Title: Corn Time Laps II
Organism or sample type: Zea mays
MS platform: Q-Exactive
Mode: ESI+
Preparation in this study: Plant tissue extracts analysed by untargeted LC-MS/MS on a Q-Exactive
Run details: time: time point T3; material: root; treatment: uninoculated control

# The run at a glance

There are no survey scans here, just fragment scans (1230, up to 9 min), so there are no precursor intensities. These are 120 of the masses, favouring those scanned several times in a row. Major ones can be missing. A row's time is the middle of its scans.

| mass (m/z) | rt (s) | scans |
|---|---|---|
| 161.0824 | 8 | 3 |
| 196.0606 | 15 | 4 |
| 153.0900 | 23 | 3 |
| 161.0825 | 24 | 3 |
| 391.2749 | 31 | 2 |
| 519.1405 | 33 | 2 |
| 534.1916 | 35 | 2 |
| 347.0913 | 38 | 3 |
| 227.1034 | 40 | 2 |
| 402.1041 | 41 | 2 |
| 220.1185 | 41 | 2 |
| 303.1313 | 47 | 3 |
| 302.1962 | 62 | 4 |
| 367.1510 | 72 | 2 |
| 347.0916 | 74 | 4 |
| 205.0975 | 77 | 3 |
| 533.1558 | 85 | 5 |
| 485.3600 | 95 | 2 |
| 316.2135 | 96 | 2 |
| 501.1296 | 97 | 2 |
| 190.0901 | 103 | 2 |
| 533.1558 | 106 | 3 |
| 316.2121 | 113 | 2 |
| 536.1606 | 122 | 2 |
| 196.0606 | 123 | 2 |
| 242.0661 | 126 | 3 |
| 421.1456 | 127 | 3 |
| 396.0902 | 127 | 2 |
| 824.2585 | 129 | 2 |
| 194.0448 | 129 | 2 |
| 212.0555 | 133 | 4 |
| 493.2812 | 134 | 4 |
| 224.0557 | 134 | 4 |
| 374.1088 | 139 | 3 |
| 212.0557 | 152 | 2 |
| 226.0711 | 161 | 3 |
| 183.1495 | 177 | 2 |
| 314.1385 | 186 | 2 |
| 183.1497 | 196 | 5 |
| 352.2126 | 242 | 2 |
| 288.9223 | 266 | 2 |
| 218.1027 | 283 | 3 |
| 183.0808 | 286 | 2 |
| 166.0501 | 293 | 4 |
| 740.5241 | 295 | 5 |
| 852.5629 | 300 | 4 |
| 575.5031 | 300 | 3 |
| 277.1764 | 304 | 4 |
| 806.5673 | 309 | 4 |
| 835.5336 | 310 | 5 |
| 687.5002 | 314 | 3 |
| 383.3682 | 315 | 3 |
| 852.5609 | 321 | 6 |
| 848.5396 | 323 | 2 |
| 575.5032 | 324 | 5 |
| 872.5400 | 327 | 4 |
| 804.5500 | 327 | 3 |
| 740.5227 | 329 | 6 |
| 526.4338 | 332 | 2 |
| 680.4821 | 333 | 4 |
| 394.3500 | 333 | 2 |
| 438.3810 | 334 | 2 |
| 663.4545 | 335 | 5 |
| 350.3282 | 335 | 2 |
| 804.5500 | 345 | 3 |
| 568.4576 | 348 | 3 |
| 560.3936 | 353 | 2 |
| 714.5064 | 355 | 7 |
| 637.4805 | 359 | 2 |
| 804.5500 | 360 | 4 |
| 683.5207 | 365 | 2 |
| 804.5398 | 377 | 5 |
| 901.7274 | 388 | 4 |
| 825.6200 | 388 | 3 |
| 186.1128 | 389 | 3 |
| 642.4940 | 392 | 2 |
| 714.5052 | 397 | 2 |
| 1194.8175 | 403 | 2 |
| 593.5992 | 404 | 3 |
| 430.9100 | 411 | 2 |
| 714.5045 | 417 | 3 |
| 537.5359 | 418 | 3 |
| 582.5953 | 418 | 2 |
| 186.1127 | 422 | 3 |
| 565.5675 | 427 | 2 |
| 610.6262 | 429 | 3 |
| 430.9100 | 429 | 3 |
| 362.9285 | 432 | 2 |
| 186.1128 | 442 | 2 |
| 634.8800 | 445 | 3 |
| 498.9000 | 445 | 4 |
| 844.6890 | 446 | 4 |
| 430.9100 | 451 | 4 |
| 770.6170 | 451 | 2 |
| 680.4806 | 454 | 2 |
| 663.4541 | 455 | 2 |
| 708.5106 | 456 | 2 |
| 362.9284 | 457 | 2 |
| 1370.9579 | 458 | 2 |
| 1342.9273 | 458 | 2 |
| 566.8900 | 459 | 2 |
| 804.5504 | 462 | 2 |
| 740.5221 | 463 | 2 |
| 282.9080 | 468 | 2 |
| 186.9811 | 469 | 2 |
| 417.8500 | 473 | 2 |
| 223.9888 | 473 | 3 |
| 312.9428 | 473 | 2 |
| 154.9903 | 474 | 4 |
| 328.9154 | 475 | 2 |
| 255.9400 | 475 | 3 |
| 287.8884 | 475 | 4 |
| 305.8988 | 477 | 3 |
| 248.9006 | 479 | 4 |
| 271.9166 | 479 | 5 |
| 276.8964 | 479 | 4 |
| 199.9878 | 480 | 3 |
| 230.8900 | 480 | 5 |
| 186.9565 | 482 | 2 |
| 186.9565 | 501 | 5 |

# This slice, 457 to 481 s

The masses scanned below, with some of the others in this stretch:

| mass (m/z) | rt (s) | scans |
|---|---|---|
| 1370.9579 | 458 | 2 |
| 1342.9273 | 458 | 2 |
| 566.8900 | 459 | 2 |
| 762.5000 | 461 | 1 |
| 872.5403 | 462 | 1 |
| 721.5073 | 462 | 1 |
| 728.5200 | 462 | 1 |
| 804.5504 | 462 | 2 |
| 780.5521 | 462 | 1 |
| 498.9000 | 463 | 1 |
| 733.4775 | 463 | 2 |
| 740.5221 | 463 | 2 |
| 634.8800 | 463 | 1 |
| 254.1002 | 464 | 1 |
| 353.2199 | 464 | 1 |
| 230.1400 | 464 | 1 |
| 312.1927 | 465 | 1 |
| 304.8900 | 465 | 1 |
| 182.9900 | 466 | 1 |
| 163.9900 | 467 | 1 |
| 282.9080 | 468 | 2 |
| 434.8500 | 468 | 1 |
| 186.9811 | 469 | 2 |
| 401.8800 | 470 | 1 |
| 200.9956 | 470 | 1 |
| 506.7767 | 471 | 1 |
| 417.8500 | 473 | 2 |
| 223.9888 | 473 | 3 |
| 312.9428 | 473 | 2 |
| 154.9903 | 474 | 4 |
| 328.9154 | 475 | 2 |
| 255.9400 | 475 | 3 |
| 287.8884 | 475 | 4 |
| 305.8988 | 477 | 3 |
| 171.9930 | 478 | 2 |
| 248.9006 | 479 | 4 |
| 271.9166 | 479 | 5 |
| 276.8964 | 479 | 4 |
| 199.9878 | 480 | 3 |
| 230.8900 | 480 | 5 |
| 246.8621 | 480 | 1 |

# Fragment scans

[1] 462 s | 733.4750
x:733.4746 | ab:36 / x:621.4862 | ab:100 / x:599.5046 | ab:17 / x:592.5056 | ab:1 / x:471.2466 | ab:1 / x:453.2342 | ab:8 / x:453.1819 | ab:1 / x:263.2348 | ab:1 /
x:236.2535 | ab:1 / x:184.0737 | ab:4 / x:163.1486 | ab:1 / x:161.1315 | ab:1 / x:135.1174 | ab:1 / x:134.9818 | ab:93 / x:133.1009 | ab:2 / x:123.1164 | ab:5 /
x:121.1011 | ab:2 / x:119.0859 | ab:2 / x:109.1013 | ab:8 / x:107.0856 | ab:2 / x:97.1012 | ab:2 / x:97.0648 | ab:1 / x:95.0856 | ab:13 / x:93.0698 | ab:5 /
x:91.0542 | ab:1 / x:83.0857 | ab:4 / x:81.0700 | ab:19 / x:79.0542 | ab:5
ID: Tentative composition C40H71NaO8P+. Class: Glycerophospholipids.
Assigned peaks: 79.0542: C6H7+; 81.0700: C6H9+; 83.0857: C6H11+; 93.0698: C7H9+; 95.0856: C7H11+; 109.1013: C8H13+; 123.1164: C9H15+; 134.9818: CH5NaO4P+; 733.4746: C40H71NaO8P+ precursor

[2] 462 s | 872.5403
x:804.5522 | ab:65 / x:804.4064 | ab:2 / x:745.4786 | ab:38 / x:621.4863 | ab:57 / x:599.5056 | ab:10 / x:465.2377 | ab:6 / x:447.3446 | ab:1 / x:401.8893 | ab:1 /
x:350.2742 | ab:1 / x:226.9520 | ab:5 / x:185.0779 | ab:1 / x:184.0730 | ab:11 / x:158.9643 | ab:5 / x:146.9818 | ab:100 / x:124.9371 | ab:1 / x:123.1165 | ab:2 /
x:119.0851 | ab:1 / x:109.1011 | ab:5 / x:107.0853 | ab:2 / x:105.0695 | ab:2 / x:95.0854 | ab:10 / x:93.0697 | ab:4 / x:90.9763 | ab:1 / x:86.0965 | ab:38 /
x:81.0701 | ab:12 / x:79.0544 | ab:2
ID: Fragments with one fitting formula: 109.1011 C8H13+, 95.0854 C7H11+, 86.0965 C5H12N+, 81.0701 C6H9+.

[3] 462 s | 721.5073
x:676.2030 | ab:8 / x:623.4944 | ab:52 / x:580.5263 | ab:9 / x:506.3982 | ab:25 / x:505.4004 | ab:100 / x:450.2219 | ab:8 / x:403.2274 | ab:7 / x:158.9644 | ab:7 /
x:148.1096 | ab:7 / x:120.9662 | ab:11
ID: Tentative composition C44H70N2O4P+. This ion alone may not settle the call.

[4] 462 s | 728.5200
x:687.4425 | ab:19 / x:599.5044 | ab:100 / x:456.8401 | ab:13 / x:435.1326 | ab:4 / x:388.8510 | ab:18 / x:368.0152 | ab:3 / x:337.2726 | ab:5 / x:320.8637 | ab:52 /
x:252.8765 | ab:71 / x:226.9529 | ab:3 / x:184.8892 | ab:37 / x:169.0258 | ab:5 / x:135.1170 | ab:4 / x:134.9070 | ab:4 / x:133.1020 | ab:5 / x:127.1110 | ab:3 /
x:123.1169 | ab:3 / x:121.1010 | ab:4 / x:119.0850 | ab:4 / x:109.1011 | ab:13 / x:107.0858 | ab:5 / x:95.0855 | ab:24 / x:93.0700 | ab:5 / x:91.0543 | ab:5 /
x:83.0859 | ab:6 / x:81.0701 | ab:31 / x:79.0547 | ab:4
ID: Tentative composition C40H75NO8P+. Some main peaks are unassigned, so the spectrum may be mixed.

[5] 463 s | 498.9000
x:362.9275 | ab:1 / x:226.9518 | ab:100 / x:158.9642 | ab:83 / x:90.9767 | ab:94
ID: Reads as salt cluster ion.

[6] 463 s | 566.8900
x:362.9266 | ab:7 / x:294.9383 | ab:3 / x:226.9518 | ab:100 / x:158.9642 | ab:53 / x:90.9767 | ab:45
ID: Reads as salt cluster ion.

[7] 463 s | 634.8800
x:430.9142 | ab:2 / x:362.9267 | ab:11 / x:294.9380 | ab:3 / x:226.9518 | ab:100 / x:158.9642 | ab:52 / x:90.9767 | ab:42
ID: Reads as salt cluster ion.

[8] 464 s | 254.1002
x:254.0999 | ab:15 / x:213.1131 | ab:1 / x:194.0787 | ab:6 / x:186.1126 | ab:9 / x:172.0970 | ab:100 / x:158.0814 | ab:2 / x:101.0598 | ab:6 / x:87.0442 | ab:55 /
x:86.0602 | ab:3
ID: [M+Na]+ of C10H17NO5; best candidate, uncertain: 2-[acetyl(2-acetyloxyethyl)amino]ethyl acetate, CC(=O)OCCN(CCOC(C)=O)C(C)=O. Class: Carboxylic acids and derivatives.
Assigned peaks: 87.0442: C4H7O2+; 101.0598: C5H9O2+; 172.0970: C8H14NO3+ (C2H3NaO2 lost); 186.1126: C9H16NO3+ (CHNaO2 lost); 194.0787: C8H13NNaO3+ (C2H4O2 lost); 254.0999: C10H17NNaO5+ precursor
Structure candidates for C10H17NO5 [M+Na]+, most likely first: 65% 2-[acetyl(2-acetyloxyethyl)amino]ethyl acetate, CC(=O)OCCN(CCOC(C)=O)C(C)=O; 35% something else

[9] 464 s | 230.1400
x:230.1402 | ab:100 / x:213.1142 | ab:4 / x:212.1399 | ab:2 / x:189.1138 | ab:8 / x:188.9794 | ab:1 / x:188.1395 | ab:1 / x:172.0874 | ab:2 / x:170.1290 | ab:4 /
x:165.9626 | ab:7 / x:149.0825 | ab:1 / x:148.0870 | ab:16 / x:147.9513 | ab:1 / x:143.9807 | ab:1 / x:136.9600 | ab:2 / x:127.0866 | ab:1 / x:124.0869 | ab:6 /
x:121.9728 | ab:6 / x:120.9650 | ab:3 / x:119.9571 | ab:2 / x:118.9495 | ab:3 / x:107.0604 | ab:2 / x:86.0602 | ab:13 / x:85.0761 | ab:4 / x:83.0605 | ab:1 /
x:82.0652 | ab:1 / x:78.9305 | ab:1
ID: Tentative composition C12H16N5+.

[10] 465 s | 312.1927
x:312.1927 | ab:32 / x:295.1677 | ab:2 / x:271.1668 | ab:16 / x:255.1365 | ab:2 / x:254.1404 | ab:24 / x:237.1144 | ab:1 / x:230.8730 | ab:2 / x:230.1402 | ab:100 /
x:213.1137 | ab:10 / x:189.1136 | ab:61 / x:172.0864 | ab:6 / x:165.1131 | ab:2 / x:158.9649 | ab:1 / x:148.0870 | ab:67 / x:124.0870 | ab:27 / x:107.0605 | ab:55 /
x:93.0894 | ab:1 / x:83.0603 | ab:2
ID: Fragments with one fitting formula: 107.0605 C6H7N2+.

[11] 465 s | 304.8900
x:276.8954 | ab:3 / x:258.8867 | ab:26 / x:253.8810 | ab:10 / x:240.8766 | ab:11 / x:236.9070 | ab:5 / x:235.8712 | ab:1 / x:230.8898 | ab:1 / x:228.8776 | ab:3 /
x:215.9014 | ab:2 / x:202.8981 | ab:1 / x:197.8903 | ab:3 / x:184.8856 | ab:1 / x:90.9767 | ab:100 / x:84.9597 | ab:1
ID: Reads as inorganic or metal-containing ion.

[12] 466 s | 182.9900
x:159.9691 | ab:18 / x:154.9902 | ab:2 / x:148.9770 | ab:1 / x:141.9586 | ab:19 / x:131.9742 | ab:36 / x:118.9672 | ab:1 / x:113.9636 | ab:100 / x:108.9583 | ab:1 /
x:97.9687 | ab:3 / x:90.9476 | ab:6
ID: Reads as inorganic or metal-containing ion.

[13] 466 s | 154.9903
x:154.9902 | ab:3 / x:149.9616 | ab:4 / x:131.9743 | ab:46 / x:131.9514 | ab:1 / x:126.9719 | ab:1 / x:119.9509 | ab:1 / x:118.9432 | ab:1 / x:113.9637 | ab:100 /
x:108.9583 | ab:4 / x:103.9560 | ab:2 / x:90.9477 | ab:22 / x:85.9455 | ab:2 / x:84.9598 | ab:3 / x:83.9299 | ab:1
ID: Reads as inorganic or metal-containing ion.

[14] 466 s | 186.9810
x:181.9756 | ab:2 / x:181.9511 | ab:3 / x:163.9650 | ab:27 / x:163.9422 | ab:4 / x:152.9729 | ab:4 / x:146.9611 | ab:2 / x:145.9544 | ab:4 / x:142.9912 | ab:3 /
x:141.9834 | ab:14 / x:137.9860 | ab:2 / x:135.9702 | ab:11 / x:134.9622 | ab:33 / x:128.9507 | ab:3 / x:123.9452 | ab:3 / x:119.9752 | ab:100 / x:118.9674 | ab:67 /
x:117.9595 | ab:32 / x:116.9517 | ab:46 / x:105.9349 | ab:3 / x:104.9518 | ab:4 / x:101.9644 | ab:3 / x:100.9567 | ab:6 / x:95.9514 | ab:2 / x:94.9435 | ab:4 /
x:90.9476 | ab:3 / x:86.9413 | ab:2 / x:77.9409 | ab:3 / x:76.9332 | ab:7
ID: Reads as inorganic or metal-containing ion.

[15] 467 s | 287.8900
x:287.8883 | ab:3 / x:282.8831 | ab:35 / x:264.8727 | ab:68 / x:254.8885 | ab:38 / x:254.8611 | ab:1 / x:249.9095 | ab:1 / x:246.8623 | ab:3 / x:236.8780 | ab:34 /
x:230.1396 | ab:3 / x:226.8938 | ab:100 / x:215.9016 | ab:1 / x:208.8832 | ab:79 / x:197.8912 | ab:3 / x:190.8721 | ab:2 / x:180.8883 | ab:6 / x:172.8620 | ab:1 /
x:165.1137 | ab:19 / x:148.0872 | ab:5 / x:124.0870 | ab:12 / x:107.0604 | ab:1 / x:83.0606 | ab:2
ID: Reads as inorganic or metal-containing ion.

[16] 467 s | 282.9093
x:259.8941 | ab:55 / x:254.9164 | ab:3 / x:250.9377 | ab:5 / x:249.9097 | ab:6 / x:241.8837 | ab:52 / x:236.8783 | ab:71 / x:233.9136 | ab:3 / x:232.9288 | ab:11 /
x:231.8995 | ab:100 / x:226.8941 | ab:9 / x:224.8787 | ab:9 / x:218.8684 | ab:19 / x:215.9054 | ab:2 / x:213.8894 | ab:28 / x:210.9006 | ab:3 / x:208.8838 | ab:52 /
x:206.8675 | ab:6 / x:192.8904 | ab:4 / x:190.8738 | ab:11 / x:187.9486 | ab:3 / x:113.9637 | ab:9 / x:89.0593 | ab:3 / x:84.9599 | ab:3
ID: Reads as inorganic or metal-containing ion.

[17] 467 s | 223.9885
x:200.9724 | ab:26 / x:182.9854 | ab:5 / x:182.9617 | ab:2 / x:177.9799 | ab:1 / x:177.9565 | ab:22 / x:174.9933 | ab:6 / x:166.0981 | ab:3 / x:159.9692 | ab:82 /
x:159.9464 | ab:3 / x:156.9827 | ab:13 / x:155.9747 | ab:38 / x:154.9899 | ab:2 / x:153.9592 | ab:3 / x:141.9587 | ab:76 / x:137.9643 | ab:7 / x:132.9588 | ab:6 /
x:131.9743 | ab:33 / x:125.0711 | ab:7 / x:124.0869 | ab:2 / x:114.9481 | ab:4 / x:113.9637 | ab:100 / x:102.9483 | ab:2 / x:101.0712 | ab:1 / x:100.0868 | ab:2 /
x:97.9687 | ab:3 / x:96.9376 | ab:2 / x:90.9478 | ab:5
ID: Reads as inorganic or metal-containing ion.

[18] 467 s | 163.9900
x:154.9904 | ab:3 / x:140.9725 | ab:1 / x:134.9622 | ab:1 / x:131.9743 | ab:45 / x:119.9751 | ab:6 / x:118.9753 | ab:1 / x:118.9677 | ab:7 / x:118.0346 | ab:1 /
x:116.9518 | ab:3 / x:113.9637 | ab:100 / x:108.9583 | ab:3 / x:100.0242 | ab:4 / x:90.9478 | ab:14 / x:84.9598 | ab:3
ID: Reads as inorganic or metal-containing ion.

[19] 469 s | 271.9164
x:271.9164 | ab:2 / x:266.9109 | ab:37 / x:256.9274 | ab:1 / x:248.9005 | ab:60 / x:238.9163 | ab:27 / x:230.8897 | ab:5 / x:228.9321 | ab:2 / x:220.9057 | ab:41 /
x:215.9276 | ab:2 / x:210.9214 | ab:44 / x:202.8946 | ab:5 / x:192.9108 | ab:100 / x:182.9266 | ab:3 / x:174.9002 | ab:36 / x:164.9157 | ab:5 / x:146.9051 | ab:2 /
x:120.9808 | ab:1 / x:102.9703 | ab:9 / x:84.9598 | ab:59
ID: Reads as inorganic or metal-containing ion.

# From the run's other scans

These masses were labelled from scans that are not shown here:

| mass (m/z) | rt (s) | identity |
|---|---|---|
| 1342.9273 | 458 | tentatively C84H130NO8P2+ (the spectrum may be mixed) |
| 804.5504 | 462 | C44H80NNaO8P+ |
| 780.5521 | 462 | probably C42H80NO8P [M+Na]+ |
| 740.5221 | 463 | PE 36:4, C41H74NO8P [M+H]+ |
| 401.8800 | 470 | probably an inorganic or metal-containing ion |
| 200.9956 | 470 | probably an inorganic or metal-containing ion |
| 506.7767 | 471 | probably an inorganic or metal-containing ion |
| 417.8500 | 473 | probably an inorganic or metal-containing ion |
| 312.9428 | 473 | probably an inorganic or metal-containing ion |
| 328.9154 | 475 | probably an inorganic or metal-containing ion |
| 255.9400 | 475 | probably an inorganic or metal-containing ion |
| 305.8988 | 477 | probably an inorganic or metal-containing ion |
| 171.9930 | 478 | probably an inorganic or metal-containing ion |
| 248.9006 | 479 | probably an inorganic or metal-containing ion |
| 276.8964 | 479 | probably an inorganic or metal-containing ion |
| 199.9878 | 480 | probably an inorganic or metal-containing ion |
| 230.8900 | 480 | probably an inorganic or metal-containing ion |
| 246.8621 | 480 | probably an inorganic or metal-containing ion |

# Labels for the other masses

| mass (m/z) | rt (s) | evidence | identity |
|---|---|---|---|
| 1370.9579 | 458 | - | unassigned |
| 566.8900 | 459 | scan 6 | probably a salt cluster ion |
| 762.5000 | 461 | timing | probably [M+Na]+ of the molecule that gives 740.5221 (PE 36:4) |
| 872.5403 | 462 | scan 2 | unassigned |
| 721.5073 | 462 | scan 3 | tentatively C44H70N2O4P+ |
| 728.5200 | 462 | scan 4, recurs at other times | tentatively C40H75NO8P+ (the spectrum may be mixed) (perhaps background, or a peak's tail) |
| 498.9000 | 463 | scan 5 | probably a salt cluster ion |
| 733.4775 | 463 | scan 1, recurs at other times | tentatively C40H71NaO8P+ (perhaps background, or a peak's tail) |
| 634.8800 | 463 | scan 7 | probably a salt cluster ion |
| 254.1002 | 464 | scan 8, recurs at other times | tentatively 2-[acetyl(2-acetyloxyethyl)amino]ethyl acetate, C10H17NO5 [M+Na]+, usually a lab contaminant (perhaps background, or a peak's tail) |
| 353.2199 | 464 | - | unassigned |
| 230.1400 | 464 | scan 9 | tentatively C12H16N5+ |
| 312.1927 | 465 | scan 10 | unassigned |
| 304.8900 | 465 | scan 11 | probably an inorganic or metal-containing ion |
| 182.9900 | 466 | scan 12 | probably an inorganic or metal-containing ion |
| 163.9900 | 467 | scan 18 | probably an inorganic or metal-containing ion |
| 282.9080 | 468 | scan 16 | probably an inorganic or metal-containing ion |
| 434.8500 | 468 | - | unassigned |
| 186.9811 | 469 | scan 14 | probably an inorganic or metal-containing ion |
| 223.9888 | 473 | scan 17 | probably an inorganic or metal-containing ion |
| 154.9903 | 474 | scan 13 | probably an inorganic or metal-containing ion |
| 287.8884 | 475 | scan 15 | probably an inorganic or metal-containing ion |
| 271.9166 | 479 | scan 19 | probably an inorganic or metal-containing ion |

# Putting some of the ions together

- At 463 s, 2 masses probably come from one molecule, PE 36:4 (C41H74NO8P): 740.5221 [M+H]+ and 762.5000 [M+Na]+.